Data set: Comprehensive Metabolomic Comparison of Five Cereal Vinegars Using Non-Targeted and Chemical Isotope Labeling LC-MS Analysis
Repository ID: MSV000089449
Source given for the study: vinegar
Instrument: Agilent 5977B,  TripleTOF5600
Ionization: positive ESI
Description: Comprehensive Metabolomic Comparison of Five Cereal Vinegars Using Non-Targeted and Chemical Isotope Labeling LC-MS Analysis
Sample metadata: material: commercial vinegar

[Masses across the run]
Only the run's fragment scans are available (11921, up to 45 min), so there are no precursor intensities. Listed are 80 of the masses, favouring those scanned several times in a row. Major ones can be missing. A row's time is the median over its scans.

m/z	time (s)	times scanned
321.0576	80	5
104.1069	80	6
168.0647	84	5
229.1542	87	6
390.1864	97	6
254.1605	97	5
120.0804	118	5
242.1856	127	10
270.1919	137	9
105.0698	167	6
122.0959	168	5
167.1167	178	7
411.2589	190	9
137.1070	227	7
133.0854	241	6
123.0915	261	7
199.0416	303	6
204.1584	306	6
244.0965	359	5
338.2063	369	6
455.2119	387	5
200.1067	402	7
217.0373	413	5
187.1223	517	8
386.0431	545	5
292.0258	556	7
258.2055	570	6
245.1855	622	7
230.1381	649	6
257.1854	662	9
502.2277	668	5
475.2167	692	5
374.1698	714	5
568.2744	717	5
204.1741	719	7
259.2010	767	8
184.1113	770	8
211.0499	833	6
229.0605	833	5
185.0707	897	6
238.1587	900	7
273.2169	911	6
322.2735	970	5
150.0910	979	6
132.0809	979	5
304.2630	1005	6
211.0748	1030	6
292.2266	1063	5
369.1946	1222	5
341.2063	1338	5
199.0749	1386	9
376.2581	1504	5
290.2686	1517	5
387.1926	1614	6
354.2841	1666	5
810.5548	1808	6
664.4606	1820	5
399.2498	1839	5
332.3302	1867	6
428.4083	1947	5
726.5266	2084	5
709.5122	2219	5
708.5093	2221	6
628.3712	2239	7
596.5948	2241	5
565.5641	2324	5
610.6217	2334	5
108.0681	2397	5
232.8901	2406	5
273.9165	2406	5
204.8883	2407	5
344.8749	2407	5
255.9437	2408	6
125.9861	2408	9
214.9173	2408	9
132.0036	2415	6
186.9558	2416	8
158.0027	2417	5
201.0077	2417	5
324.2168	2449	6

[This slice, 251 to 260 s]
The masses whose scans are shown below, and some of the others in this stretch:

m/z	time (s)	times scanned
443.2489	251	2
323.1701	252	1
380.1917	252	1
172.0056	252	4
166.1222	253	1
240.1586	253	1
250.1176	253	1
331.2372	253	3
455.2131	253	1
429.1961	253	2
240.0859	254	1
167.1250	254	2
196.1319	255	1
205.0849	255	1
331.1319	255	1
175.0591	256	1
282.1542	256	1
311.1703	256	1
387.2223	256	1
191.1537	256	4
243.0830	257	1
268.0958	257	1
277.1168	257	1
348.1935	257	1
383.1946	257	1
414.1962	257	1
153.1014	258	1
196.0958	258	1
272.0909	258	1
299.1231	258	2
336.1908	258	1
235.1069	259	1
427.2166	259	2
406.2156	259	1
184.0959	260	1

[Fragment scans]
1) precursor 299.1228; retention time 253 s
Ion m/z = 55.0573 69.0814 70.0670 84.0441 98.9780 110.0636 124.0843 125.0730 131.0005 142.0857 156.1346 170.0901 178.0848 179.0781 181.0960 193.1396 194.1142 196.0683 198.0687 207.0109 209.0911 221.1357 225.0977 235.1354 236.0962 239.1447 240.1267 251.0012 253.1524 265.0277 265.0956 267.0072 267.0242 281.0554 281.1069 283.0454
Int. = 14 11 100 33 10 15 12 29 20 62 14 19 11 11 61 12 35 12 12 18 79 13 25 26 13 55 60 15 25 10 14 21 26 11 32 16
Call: By mass alone: 84.0441 C4H6NO+. Commonly read as 84.0441 (glutamate or glutamine fragment), though other structures fit.

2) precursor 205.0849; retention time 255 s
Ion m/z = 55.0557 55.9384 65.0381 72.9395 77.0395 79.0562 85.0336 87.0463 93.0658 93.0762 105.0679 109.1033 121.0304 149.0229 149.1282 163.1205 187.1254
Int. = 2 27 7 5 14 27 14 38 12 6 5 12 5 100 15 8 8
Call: Tentative composition C12H13O3+. Some main peaks are unassigned, so the spectrum may be mixed.

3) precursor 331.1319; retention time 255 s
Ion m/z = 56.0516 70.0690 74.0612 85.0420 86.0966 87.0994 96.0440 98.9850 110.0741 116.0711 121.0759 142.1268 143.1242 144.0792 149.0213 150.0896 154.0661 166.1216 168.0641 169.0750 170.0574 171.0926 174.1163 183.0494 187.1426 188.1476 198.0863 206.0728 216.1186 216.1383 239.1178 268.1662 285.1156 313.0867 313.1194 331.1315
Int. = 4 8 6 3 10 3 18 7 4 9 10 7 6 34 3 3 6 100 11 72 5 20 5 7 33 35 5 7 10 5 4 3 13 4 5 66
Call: By mass alone: 121.0759 C7H9N2+, 116.0711 C5H10NO2+, 86.0966 C5H12N+, 74.0612 C3H8NO+. Candidate ion formulas, none certain: C14H23N2O5S+ 0.08.

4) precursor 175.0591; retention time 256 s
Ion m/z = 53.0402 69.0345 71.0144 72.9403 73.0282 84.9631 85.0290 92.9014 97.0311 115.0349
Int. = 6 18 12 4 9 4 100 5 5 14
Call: The ion is C7H11O5+.
Fragment ions: m/z 85.0290 C4H5O2+ (C3H6O3 lost); m/z 73.0282 C3H5O2+; m/z 69.0345 C4H5O+
Ranked candidates for C7H12O6 [M+H-H2O]+: CC(=O)OC1C(CO)OC(O)C1O, p=20%; CC(=O)OC1C(O)OC(CO)C1O, p=16%; (2,3,5-trihydroxyoxan-4-yl) acetate, CC(=O)OC1C(O)COC(O)C1O, p=4%; none of these, p=60%

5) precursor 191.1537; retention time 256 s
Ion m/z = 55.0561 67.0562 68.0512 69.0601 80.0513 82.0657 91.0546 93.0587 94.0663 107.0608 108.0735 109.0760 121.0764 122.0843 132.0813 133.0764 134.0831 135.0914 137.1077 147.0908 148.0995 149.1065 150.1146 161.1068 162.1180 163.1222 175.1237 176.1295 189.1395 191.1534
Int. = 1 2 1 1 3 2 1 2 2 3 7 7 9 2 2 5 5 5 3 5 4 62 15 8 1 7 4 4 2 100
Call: The ion is C12H19N2+.
Fragment ions: m/z 191.1534 C12H19N2+ (precursor); m/z 175.1237 C11H15N2+ (CH4 lost); m/z 163.1222 C10H15N2+ (C2H4 lost); m/z 161.1068 C10H13N2+ (C2H6 lost); m/z 150.1146 C9H14N2+•; m/z 149.1065 C9H13N2+ (C3H6 lost); m/z 147.0908 C9H11N2+ (C3H8 lost); m/z 137.1077 C8H13N2+ (C4H6 lost); m/z 135.0914 C8H11N2+ (C4H8 lost); m/z 133.0764 C8H9N2+ (C4H10 lost); m/z 121.0764 C7H9N2+ (C5H10 lost); m/z 109.0760 C6H9N2+ (C6H10 lost); m/z 107.0608 C6H7N2+ (C6H12 lost)

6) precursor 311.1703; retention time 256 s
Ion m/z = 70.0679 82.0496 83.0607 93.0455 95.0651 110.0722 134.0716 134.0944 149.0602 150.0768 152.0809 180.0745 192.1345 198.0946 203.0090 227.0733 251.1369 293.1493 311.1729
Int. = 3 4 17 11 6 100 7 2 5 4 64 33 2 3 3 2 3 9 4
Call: Ion C14H23N4O4+, likely [M+H]+ of C14H22N4O4; structure open.
Fragment ions: m/z 311.1729 C14H23N4O4+ (precursor); m/z 152.0809 C7H10N3O+; m/z 149.0602 C9H9O2+; m/z 134.0716 C7H8N3+; m/z 110.0722 C5H8N3+; m/z 93.0455 C5H5N2+; m/z 83.0607 C4H7N2+

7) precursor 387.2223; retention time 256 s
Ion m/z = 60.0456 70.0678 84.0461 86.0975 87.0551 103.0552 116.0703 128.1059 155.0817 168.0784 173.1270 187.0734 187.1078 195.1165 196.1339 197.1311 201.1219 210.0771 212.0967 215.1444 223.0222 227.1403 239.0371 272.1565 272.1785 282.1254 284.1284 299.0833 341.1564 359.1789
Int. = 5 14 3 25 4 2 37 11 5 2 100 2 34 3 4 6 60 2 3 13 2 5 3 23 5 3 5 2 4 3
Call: Ion C17H31N4O6+, likely [M+H]+ of C17H30N4O6; structure open.

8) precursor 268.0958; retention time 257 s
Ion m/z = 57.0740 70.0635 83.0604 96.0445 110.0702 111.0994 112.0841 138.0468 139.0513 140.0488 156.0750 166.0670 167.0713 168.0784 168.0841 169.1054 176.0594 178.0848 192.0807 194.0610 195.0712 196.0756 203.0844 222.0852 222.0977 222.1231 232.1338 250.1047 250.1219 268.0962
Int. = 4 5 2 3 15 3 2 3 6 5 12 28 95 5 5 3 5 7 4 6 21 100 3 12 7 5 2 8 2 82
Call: Ion C16H14NO3+, likely [M+H]+ of C16H13NO3; structure open.

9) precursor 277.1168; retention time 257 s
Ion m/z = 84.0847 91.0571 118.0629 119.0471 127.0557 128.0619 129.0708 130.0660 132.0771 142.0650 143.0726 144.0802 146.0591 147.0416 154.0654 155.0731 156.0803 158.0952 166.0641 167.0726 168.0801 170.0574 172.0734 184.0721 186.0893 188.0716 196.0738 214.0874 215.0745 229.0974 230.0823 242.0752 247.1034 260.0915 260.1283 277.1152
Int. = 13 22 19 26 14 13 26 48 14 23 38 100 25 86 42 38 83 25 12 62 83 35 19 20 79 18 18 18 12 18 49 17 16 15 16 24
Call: Ion C14H17N2O4+, likely [M+H]+ of C14H16N2O4; structure open. A better scan would help confirm this.
Fragment ions: m/z 277.1152 C14H17N2O4+ (precursor); m/z 260.0915 C14H14NO4+ (NH3 lost); m/z 230.0823 C13H12NO3+ (CH5NO lost); m/z 229.0974 C13H13N2O2+ (CH4O2 lost); m/z 214.0874 C13H12NO2+ (CH5NO2 lost); m/z 196.0738 C10H12O4+•; m/z 188.0716 C11H10NO2+ (C3H7NO2 lost); m/z 170.0574 C8H10O4+•; m/z 168.0801 C12H10N+; m/z 167.0726 C12H9N+•; m/z 166.0641 C12H8N+; m/z 156.0803 C11H10N+; m/z 155.0731 C11H9N+•; m/z 154.0654 C11H8N+; m/z 146.0591 C9H8NO+; m/z 144.0802 C10H10N+; m/z 143.0726 C10H9N+•; m/z 142.0650 C10H8N+; m/z 130.0660 C9H8N+; m/z 129.0708 C10H9+; m/z 128.0619 C10H8+•
Ranked candidates for C14H16N2O4 [M+H]+: O=C(O)C1Cc2c([nH]c3ccccc23)C(C(O)CO)N1, p=6%; O=C(O)C1Cc2c([nH]c3ccccc23)C(CO)(CO)N1, p=4%; none of these, p=90%

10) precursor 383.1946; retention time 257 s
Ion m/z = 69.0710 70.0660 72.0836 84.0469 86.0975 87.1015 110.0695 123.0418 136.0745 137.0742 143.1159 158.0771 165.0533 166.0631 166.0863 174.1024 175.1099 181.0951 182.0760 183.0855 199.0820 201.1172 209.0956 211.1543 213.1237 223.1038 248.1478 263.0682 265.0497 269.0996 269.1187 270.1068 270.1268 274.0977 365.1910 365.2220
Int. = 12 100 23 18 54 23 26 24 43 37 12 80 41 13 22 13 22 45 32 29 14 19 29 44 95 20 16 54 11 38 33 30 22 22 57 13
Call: Tentative composition C22H27N2O4+.

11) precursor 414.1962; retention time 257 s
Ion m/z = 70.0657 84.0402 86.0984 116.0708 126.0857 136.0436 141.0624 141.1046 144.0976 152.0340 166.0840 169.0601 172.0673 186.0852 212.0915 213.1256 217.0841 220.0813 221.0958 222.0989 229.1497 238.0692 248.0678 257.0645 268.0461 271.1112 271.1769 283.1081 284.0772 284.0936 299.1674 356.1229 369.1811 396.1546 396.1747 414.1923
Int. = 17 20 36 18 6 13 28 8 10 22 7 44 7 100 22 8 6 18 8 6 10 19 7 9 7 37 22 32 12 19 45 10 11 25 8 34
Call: By mass alone: 116.0708 C5H10NO2+, 70.0657 C4H8N+. Commonly read as 70.0657 (proline immonium), though other structures fit.

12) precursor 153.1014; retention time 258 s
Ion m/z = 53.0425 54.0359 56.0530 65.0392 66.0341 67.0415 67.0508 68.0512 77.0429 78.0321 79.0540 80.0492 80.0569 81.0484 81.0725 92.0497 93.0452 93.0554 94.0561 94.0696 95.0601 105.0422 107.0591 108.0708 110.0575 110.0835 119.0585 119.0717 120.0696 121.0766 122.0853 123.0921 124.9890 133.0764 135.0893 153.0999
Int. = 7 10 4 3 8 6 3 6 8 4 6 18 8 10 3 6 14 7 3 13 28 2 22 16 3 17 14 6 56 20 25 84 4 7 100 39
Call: Ion C8H13N2O+, likely [M+H]+ of C8H12N2O; structure open.

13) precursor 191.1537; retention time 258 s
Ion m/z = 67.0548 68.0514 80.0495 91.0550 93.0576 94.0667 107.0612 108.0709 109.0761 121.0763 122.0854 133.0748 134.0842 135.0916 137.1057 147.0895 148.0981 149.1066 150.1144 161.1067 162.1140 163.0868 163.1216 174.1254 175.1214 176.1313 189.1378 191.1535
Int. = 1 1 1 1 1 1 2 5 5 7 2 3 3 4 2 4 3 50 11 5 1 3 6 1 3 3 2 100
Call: The ion is C12H19N2+.
Fragment ions: m/z 191.1535 C12H19N2+ (precursor); m/z 161.1067 C10H13N2+ (C2H6 lost); m/z 150.1144 C9H14N2+•; m/z 149.1066 C9H13N2+ (C3H6 lost); m/z 135.0916 C8H11N2+ (C4H8 lost); m/z 121.0763 C7H9N2+ (C5H10 lost); m/z 109.0761 C6H9N2+ (C6H10 lost)

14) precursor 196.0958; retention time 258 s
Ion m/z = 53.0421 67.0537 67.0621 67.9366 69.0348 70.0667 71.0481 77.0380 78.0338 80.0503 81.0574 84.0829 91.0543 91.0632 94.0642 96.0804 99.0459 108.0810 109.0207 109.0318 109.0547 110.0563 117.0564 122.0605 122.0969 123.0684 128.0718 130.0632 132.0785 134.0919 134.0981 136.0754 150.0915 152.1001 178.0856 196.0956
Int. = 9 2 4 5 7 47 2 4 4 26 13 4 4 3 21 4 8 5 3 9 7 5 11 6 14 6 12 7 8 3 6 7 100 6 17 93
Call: Ion C10H14NO3+, likely [M+H]+ of C10H13NO3; structure open.
Fragment ions: m/z 196.0956 C10H14NO3+ (precursor); m/z 178.0856 C10H12NO2+ (H2O lost); m/z 150.0915 C9H12NO+ (CH2O2 lost); m/z 136.0754 C8H10NO+ (C2H4O2 lost); m/z 128.0718 C6H10NO2+ (C4H4O lost); m/z 122.0969 C8H12N+ (C2H2O3 lost); m/z 122.0605 C7H8NO+ (C3H6O2 lost); m/z 117.0564 C8H7N+•; m/z 108.0810 C7H10N+ (C3H4O3 lost); m/z 94.0642 C6H8N+; m/z 91.0543 C7H7+; m/z 80.0503 C5H6N+; m/z 77.0380 C6H5+

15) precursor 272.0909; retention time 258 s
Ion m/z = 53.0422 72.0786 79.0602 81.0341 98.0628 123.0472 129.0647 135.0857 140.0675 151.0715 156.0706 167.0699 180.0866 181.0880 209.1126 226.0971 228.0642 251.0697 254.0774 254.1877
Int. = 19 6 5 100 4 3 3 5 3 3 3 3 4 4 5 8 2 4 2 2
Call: The ion is C15H14NO4+.
Fragment ions: m/z 81.0341 C5H5O+

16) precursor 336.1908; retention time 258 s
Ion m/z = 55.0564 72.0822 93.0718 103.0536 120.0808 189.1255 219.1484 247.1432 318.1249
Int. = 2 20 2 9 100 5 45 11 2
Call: Ion C17H26N3O4+, likely [M+H]+ of C17H25N3O4; structure open.
Fragment ions: m/z 247.1432 C14H19N2O2+ (C3H7NO2 lost); m/z 219.1484 C13H19N2O+; m/z 120.0808 C8H10N+; m/z 103.0536 C8H7+

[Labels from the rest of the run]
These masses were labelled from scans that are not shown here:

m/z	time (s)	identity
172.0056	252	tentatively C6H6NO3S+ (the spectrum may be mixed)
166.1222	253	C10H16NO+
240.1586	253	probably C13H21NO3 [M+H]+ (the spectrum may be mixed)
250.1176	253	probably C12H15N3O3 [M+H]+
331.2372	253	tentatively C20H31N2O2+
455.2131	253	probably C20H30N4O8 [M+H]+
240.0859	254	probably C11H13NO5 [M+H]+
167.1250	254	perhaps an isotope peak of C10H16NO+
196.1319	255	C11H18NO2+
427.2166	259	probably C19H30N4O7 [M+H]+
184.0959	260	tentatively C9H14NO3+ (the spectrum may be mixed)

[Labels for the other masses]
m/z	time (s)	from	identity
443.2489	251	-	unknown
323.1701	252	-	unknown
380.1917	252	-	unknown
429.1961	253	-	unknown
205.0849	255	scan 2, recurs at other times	tentatively C12H13O3+ (the spectrum may be mixed) (perhaps background, or a peak's tail)
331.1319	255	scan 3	unknown
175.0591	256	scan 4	C7H11O5+
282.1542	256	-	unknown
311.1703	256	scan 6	probably C14H22N4O4 [M+H]+
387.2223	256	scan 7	probably C17H30N4O6 [M+H]+
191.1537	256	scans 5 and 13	C12H19N2+
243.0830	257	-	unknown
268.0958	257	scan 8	probably C16H13NO3 [M+H]+
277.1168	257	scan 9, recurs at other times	probably C14H16N2O4 [M+H]+ (perhaps background, or a peak's tail)
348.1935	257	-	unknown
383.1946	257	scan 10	tentatively C22H27N2O4+
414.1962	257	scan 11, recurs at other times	unknown (perhaps background, or a peak's tail)
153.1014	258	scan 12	probably C8H12N2O [M+H]+
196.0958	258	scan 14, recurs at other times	probably C10H13NO3 [M+H]+ (perhaps background, or a peak's tail)
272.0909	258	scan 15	C15H14NO4+
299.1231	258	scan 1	unknown
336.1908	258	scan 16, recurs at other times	probably C17H25N3O4 [M+H]+ (perhaps background, or a peak's tail)
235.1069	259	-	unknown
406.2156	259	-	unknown